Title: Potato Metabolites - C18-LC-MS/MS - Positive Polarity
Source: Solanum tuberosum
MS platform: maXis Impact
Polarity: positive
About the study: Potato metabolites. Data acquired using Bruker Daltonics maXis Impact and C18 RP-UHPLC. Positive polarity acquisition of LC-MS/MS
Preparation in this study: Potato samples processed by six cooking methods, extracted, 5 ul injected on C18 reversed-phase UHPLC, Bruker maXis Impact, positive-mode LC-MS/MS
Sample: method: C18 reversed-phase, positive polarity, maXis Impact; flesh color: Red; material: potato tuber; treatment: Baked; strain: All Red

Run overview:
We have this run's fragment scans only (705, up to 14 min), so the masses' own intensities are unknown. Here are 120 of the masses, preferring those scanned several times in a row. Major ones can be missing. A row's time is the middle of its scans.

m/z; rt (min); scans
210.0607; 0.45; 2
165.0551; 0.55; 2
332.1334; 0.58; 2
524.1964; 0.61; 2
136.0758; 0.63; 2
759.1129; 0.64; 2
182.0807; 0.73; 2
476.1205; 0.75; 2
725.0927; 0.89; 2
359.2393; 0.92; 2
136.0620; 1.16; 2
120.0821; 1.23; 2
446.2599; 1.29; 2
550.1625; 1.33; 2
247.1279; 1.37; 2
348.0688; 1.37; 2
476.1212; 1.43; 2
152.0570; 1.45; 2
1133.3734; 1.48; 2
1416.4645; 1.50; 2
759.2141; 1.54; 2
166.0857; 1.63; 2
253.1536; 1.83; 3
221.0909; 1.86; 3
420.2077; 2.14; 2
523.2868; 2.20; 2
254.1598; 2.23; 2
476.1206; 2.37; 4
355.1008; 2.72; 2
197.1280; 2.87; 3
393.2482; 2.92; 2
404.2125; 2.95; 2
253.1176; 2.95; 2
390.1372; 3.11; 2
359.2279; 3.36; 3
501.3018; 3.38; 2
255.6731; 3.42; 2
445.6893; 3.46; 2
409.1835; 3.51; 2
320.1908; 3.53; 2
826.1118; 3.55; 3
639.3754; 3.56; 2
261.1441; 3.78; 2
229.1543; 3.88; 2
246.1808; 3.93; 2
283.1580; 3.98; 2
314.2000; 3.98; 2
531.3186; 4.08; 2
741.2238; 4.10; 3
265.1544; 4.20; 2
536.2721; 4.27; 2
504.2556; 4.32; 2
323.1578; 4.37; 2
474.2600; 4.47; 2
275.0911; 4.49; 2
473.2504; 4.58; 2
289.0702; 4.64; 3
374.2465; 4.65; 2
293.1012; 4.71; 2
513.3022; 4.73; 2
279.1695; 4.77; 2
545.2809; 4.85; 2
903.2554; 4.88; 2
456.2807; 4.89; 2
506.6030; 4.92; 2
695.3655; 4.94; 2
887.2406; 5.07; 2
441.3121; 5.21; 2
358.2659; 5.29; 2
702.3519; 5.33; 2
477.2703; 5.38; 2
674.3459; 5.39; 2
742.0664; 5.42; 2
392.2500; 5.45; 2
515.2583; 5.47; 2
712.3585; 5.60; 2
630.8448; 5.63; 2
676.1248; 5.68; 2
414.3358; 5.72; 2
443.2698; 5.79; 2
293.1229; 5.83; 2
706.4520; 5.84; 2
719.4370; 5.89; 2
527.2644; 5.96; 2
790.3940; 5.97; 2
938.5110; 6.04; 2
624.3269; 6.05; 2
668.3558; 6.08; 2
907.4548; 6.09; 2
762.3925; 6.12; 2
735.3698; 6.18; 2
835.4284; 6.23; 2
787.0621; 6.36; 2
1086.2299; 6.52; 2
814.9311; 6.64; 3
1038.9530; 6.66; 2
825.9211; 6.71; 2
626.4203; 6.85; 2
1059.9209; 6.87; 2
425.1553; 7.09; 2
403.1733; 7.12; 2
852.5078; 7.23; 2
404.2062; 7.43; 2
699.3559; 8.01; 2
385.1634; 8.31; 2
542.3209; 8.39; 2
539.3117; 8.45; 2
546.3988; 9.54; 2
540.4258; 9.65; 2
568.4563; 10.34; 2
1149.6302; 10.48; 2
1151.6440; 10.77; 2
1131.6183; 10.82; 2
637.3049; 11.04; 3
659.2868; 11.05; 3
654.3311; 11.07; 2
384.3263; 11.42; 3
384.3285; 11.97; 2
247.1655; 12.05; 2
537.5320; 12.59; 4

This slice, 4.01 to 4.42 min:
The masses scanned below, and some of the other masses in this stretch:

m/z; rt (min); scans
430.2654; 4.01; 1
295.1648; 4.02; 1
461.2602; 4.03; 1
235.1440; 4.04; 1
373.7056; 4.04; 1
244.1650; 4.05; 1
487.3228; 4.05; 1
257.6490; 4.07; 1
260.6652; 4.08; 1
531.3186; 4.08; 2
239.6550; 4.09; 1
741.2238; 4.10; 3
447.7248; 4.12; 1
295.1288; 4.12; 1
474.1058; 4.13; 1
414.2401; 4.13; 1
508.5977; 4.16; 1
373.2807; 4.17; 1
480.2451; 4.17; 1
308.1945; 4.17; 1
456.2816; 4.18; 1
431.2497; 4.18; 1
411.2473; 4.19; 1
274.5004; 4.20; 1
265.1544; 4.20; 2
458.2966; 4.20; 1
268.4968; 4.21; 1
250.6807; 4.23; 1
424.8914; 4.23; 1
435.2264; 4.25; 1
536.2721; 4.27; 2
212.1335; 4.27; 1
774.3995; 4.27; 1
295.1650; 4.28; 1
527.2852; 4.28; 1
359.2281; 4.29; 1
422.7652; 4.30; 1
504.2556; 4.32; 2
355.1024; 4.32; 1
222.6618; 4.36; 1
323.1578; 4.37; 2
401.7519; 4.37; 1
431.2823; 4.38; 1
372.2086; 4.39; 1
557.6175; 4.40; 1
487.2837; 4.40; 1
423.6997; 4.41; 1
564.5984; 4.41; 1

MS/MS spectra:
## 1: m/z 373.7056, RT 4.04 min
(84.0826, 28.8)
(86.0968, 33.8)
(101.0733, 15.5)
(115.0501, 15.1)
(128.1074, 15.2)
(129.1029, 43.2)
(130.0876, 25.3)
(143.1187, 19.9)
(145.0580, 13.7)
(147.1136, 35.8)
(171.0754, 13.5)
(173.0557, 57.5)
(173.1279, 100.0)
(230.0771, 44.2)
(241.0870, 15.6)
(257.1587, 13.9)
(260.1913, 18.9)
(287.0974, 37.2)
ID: Small ions: 143.1187 C7H15N2O+, 128.1074 C7H14NO+, 86.0968 C5H12N+. No formula scored well. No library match.

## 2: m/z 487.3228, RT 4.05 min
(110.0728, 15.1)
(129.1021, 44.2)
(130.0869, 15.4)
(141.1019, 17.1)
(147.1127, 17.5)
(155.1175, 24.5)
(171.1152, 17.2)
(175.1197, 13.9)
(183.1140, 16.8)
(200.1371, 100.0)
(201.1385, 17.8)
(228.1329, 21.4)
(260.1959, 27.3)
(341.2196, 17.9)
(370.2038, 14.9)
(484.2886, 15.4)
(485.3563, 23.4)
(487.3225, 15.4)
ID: Small ions: 130.0869 C6H12NO2+. No formula scored well. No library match.

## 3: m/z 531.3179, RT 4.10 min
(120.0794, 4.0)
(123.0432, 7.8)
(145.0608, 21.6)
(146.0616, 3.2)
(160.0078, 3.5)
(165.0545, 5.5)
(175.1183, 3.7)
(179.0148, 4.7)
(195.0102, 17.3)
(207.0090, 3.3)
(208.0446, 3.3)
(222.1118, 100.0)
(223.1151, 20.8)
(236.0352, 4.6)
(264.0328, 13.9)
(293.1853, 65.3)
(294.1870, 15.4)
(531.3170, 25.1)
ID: [M+H]+ of C28H42N4O6, probably Kukoamine A, O=C(CCc1ccc(O)c(O)c1)NCCCNCCCCNCCCNC(=O)CCc1ccc(O)c(O)c1. Confidence 0.77. Class: Phenols.
Structure candidates for C28H42N4O6 [M+H]+, most likely first:
Kukoamine A, O=C(CCc1ccc(O)c(O)c1)NCCCNCCCCNCCCNC(=O)CCc1ccc(O)c(O)c1 (77%)
Kukoamine B, NCCCN(CCCCNCCCNC(=O)CCc1ccc(O)c(O)c1)C(=O)CCc1ccc(O)c(O)c1 (14%)
something else (9%)
Annotated peaks:
531.3170 C28H43N4O6+ (precursor)
293.1853 C16H25N2O3+ (*CCCCNCCCNC(=O)CCc1ccc(O)c(O)c1)
222.1118 C12H16NO3+ (*CCCNC(=O)CCc1ccc(O)c(O)c1)
165.0545 C9H9O3+ (*C(=O)CCc1ccc(O)c(O)c1)
145.0608 C5H9N2O3+
123.0432 C7H7O2+ (*Cc1ccc(O)c(O)c1)

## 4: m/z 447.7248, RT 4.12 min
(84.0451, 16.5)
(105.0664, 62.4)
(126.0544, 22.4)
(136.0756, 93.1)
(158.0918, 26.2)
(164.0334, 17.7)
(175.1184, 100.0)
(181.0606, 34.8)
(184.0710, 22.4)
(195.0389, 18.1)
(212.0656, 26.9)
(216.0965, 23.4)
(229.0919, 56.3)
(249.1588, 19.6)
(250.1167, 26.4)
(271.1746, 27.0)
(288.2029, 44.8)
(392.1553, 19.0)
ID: Small ions: 84.0451 C4H6NO+. No formula scored well. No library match.

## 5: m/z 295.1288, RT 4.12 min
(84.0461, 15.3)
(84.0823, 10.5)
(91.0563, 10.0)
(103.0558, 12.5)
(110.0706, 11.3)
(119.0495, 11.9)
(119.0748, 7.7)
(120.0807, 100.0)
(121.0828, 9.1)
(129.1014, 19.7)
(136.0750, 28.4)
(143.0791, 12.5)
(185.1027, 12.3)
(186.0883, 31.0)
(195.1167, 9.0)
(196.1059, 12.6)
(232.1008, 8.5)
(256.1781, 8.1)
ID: [M+H]+ of C14H18N2O5; best candidate, uncertain: Glutamylphenylalanine, NC(CCC(=O)NC(Cc1ccccc1)C(=O)O)C(=O)O. Confidence 0.56. Class: Carboxylic acids and derivatives.
Structure candidates for C14H18N2O5 [M+H]+, most likely first:
Glutamylphenylalanine, NC(CCC(=O)NC(Cc1ccccc1)C(=O)O)C(=O)O (56%)
something else (44%)
Annotated peaks:
136.0750 C8H10NO+ loss of C6H9NO4
119.0495 C8H7O+ loss of C6H12N2O4

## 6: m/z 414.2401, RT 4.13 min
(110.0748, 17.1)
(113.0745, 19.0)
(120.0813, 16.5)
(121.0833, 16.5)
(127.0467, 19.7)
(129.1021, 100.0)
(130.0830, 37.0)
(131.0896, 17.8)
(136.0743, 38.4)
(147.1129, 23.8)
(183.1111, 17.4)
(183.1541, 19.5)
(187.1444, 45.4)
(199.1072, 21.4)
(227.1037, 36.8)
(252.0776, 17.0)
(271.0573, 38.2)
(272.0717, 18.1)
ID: No formula scored well. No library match.

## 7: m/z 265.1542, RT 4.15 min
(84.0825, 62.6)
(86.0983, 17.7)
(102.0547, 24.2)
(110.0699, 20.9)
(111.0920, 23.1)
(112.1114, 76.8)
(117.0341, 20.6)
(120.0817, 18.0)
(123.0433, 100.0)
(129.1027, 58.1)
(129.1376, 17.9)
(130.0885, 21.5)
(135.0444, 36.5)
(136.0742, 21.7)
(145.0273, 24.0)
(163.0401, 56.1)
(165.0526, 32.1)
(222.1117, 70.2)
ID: [M+H]+ of C14H20N2O3, probably Feruloylputrescine, COc1cc(C=CC(=O)NCCCCN)ccc1O. Confidence 0.86. Class: Cinnamic acids and derivatives. A better scan would help confirm this.
Structure candidates for C14H20N2O3 [M+H]+, most likely first:
Feruloylputrescine, COc1cc(C=CC(=O)NCCCCN)ccc1O (86%)
something else (14%)
Annotated peaks:
222.1117 C12H16NO3+ loss of C2H5N
145.0273 C9H5O2+
135.0444 C8H7O2+ loss of C6H14N2O
129.1376 C7H17N2+ loss of C7H4O3
123.0433 C7H7O2+ (*c1ccc(O)c(OC)c1)
117.0341 C8H5O+ loss of C6H16N2O2
112.1114 C7H14N+ loss of C7H7NO3
111.0920 C6H11N2+ loss of C8H10O3
102.0547 C4H8NO2+ loss of C10H13NO

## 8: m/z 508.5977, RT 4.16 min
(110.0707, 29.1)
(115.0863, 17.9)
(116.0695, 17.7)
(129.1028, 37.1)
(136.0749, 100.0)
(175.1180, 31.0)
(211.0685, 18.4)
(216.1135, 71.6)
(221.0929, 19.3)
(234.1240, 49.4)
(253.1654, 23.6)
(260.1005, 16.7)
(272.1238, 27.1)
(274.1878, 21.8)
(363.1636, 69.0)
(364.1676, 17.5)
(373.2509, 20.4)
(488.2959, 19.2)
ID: Small ions: 116.0695 C5H10NO2+, 115.0863 C5H11N2O+. No formula scored well. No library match.

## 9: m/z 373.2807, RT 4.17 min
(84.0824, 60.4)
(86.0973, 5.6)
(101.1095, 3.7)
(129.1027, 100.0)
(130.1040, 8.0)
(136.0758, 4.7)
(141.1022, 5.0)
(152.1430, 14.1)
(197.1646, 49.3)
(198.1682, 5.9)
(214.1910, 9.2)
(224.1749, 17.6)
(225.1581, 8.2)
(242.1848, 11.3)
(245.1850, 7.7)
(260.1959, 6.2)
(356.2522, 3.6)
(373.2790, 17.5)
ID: Tentatively Leu-Lys-Leu, CC(C)CC(N)C(=O)NC(CCCCN)C(=O)NC(CC(C)C)C(=O)O or a related isomer (C18H36N4O4, [M+H]+). Confidence 0.52. Class: Polypeptides.
Annotated peaks:
373.2790 C18H37N4O4+ (precursor)
260.1959 C12H26N3O3+ loss of C6H11NO
245.1850 C12H25N2O3+ loss of C6H12N2O
242.1848 C12H24N3O2+ loss of C6H13NO2
225.1581 C12H21N2O2+ loss of C6H16N2O2
224.1749 C12H22N3O+ loss of C6H15NO3
214.1910 C11H24N3O+ loss of C7H13NO3
197.1646 C11H21N2O+ loss of C7H16N2O3
152.1430 C10H18N+
141.1022 C7H13N2O+
136.0758 C8H10NO+
86.0973 C5H12N+

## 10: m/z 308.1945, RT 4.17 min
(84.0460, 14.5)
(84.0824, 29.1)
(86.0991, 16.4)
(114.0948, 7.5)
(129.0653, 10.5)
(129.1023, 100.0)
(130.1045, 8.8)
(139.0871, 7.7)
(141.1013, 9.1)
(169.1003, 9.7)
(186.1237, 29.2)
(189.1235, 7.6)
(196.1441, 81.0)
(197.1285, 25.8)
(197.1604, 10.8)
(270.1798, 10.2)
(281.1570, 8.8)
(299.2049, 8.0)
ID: Small ions: 139.0871 C7H11N2O+, 129.0653 C5H9N2O2+. No formula scored well. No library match.

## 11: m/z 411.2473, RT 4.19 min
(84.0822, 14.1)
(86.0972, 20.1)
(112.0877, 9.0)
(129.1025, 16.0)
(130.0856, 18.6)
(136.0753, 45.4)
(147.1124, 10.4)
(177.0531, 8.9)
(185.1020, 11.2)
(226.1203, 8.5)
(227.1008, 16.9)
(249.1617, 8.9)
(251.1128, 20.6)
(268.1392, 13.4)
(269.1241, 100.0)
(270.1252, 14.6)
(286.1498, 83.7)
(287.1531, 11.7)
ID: Small ions: 86.0972 C5H12N+. No formula scored well. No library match.

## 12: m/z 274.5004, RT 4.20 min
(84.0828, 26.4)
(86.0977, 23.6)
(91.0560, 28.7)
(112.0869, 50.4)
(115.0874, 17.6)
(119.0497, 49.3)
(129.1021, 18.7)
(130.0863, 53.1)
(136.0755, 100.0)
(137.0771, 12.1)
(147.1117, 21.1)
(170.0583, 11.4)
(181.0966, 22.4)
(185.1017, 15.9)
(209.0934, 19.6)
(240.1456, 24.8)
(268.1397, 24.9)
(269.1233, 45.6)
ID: No formula scored well. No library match.

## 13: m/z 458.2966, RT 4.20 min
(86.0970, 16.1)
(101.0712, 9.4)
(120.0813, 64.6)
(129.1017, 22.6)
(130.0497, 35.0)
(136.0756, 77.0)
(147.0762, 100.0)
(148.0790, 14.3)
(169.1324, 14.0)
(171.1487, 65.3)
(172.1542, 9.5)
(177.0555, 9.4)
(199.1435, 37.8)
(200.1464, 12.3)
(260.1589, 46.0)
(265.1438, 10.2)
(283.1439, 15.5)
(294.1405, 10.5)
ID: Ion C21H40N5O6+, likely [M+H]+ of C21H39N5O6; structure open. Confidence 0.74.
Structure candidates for C21H39N5O6 [M+H]+, most likely first:
CCC(C)C(NC(=O)C(NC(=O)C(N)C(C)C)C(C)C)C(=O)NC(CCC(N)=O)C(=O)O (15%)
CC(C)CC(NC(=O)C(NC(=O)C(N)C(C)C)C(C)C)C(=O)NC(CCC(N)=O)C(=O)O (in silico) (3%)
something else (82%)
Annotated peaks:
294.1405 C9H20N5O6+ loss of C12H20
265.1438 C15H21O4+ loss of C6H19N5O2
260.1589 C11H22N3O4+ loss of C10H18N2O2
199.1435 C10H19N2O2+
177.0555 C10H9O3+
171.1487 C9H19N2O+
169.1324 C9H17N2O+
147.0762 C5H11N2O3+
136.0756 C8H10NO+
130.0497 C5H8NO3+
101.0712 C4H9N2O+
86.0970 C5H12N+

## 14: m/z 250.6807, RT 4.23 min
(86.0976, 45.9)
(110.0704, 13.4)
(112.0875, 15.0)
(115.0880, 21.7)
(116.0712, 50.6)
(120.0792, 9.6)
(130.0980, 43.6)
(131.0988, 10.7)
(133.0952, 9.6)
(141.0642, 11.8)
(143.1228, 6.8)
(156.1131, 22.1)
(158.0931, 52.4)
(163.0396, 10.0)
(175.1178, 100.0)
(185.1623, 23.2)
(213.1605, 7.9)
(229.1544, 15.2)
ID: No formula scored well. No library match.

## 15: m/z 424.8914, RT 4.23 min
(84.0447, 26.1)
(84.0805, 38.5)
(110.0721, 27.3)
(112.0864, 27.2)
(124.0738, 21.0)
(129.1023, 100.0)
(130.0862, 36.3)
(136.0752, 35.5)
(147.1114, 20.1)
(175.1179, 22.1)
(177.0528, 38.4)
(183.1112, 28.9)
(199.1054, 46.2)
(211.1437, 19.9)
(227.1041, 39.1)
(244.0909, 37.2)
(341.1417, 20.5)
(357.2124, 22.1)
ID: Small ions: 147.1114 C6H15N2O2+, 84.0805 C5H10N+, 84.0447 C4H6NO+. No formula scored well. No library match.

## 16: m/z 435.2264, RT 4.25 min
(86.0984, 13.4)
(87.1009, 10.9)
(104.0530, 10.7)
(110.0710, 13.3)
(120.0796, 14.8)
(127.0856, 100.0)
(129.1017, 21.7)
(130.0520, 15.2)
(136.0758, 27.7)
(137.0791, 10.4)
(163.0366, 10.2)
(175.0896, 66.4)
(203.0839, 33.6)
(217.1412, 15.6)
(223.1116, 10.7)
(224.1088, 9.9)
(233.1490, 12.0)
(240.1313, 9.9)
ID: Ion formula probably C18H35N4O6S+. A better scan would help confirm this. Confidence 0.66.
Annotated peaks:
233.1490 C10H21N2O4+
175.0896 C7H15N2OS+
163.0366 C7H5N3O2+•
136.0758 C8H10NO+
130.0520 C8H6N2+•
127.0856 C6H11N2O+
110.0710 C5H8N3+
104.0530 C4H10NS+

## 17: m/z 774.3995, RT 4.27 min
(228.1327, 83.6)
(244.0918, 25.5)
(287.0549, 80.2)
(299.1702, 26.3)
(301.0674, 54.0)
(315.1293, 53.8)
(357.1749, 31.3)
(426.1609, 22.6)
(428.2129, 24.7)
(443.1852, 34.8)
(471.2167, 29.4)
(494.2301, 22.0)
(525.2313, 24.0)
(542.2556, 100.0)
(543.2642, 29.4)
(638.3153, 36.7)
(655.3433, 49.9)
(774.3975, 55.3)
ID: Ion C32H56N9O13+, likely [M+H]+ of C32H55N9O13; structure open. Confidence 0.71.
Annotated peaks:
774.3975 C32H56N9O13+ (precursor)
638.3153 C28H44N7O10+ loss of C4H12N2O3
244.0918 C9H14N3O5+

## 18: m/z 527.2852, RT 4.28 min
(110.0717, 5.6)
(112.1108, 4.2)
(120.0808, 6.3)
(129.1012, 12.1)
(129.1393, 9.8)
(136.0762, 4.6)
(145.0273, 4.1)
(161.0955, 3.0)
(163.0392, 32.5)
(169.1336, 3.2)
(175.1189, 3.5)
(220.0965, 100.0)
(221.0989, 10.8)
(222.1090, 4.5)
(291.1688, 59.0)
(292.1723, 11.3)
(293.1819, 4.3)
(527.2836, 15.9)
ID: [M+H]+ of C28H38N4O6; best candidate, uncertain: O=C(C=Cc1ccc(O)c(O)c1)NCCCNCCCCNCCCNC(=O)C=Cc1ccc(O)c(O)c1. Confidence 0.61. Class: Cinnamic acids and derivatives.
Structure candidates for C28H38N4O6 [M+H]+, most likely first:
O=C(C=Cc1ccc(O)c(O)c1)NCCCNCCCCNCCCNC(=O)C=Cc1ccc(O)c(O)c1 (61%)
NCCCNCCCCN(CCCNC(=O)C=Cc1ccc(O)c(O)c1)C(=O)C=Cc1ccc(O)c(O)c1 (4%)
NCCCN(CCCCN(CCCN)C(=O)C=Cc1ccc(O)c(O)c1)C(=O)C=Cc1ccc(O)c(O)c1 (4%)
something else (31%)
Annotated peaks:
527.2836 C28H39N4O6+ (precursor)
293.1819 C11H25N4O5+
291.1688 C16H23N2O3+
222.1090 C7H16N3O5+
220.0965 C12H14NO3+
163.0392 C9H7O3+
145.0273 C9H5O2+
136.0762 C8H10NO+
129.1393 C7H17N2+
112.1108 C7H14N+
110.0717 C5H8N3+

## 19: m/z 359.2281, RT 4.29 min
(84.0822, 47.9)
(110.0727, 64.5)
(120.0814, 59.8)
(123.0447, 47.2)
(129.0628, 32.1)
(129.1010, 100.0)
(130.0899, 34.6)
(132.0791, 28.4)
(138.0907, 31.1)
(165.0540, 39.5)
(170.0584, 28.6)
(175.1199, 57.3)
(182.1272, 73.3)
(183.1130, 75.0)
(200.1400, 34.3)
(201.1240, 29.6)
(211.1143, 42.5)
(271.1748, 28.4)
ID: Small ions: 123.0447 C7H7O2+. No formula scored well. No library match.

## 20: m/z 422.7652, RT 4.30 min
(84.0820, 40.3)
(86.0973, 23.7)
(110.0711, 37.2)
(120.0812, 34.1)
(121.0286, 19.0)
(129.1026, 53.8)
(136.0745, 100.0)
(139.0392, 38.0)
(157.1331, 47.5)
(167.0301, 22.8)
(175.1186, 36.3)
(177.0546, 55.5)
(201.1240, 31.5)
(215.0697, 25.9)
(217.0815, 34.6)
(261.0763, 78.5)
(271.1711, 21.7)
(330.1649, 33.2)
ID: Small ions: 86.0973 C5H12N+. No formula scored well. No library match.

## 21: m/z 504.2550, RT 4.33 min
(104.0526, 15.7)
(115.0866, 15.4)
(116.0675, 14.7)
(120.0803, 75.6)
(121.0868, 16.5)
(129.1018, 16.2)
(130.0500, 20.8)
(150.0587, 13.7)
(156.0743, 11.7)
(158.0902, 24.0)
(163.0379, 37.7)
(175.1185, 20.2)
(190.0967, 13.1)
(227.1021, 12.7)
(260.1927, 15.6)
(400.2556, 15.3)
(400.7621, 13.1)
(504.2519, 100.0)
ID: Ion C23H34N7O6+, likely [M+H]+ of C23H33N7O6; structure open. A better scan would help confirm this. Confidence 0.87.
Structure candidates for C23H33N7O6 [M+H]+, most likely first:
CC(NC(=O)C1CCC(=O)N1)C(=O)NC(Cc1ccccc1)C(=O)NC(CCCNC(=N)N)C(=O)O (in silico) (17%)
something else (83%)
Annotated peaks:
504.2519 C23H34N7O6+ (precursor)
190.0967 C10H12N3O+
175.1185 C6H15N4O2+
163.0379 C9H7O3+
130.0500 C5H8NO3+
121.0868 C5H13O3+
115.0866 C5H11N2O+

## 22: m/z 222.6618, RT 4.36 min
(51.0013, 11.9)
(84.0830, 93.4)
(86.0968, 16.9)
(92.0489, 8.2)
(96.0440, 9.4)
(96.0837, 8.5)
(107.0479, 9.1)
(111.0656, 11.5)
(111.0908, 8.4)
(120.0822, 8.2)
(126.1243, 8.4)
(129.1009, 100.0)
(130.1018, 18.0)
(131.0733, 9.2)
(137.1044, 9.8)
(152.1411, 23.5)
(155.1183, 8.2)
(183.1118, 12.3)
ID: No formula scored well. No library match.

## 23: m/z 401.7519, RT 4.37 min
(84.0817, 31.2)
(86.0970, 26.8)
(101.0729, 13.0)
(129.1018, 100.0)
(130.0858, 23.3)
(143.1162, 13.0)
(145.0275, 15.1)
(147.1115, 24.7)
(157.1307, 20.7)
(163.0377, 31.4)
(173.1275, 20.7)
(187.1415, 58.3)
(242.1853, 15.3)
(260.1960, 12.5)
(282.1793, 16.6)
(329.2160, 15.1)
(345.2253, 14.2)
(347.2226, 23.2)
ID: Small ions: 147.1115 C6H15N2O2+, 86.0970 C5H12N+, 84.0817 C5H10N+. No formula scored well. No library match.

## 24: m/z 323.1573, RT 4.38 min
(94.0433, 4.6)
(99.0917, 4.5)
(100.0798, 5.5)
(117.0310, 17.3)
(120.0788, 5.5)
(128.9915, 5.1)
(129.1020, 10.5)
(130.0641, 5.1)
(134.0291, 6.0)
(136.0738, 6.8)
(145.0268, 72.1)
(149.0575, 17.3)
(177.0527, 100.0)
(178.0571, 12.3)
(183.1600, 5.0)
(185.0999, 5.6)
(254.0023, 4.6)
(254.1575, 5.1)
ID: Ion formula probably C16H23N2O5+. A better scan would help confirm this. Much of the strong signal is not assigned to this ion.

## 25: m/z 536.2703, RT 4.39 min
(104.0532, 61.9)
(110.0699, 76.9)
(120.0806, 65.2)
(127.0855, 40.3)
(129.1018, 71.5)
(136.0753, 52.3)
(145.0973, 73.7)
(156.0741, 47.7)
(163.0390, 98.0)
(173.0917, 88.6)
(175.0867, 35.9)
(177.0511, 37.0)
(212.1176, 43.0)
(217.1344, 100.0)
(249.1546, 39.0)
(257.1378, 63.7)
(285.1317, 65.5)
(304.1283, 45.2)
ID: No formula scored well. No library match.

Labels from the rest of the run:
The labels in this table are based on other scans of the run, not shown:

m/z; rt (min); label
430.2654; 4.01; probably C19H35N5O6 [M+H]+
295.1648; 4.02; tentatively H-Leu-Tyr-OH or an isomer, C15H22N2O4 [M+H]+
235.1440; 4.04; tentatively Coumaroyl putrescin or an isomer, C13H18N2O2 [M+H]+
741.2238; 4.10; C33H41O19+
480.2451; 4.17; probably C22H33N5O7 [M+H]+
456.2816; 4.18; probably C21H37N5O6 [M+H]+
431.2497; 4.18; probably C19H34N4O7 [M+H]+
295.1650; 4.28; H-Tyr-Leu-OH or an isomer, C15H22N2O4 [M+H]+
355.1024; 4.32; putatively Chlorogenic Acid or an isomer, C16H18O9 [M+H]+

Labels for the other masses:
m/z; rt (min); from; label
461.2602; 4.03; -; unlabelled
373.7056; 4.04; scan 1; unlabelled
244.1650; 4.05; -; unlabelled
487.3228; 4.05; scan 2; unlabelled
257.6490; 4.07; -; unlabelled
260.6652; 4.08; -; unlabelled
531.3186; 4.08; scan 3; likely Kukoamine A, C28H42N4O6 [M+H]+
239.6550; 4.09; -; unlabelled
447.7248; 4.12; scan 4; unlabelled
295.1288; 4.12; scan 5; tentatively Glutamylphenylalanine, C14H18N2O5 [M+H]+
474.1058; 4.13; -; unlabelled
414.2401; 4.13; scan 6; unlabelled
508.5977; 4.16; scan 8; unlabelled
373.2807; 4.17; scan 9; tentatively Leu-Lys-Leu or an isomer, C18H36N4O4 [M+H]+
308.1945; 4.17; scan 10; unlabelled
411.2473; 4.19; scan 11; unlabelled
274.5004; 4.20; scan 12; unlabelled
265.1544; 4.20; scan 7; likely Feruloylputrescine, C14H20N2O3 [M+H]+
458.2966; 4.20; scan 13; probably C21H39N5O6 [M+H]+
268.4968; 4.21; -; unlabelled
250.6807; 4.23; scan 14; unlabelled
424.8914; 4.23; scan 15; unlabelled
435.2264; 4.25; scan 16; tentatively C18H35N4O6S+
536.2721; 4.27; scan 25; unlabelled
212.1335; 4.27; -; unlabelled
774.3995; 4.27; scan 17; probably C32H55N9O13 [M+H]+
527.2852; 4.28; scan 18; tentatively O=C(C=Cc1ccc(O)c(O)c1)NCCCNCCCCNCCCNC(=O)C=Cc1ccc(O)c(O)c1, C28H38N4O6 [M+H]+
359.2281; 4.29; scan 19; unlabelled
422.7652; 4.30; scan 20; unlabelled
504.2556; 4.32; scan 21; probably C23H33N7O6 [M+H]+
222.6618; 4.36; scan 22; unlabelled
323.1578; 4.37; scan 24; tentatively C16H23N2O5+ (the spectrum may be mixed)
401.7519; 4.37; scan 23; unlabelled
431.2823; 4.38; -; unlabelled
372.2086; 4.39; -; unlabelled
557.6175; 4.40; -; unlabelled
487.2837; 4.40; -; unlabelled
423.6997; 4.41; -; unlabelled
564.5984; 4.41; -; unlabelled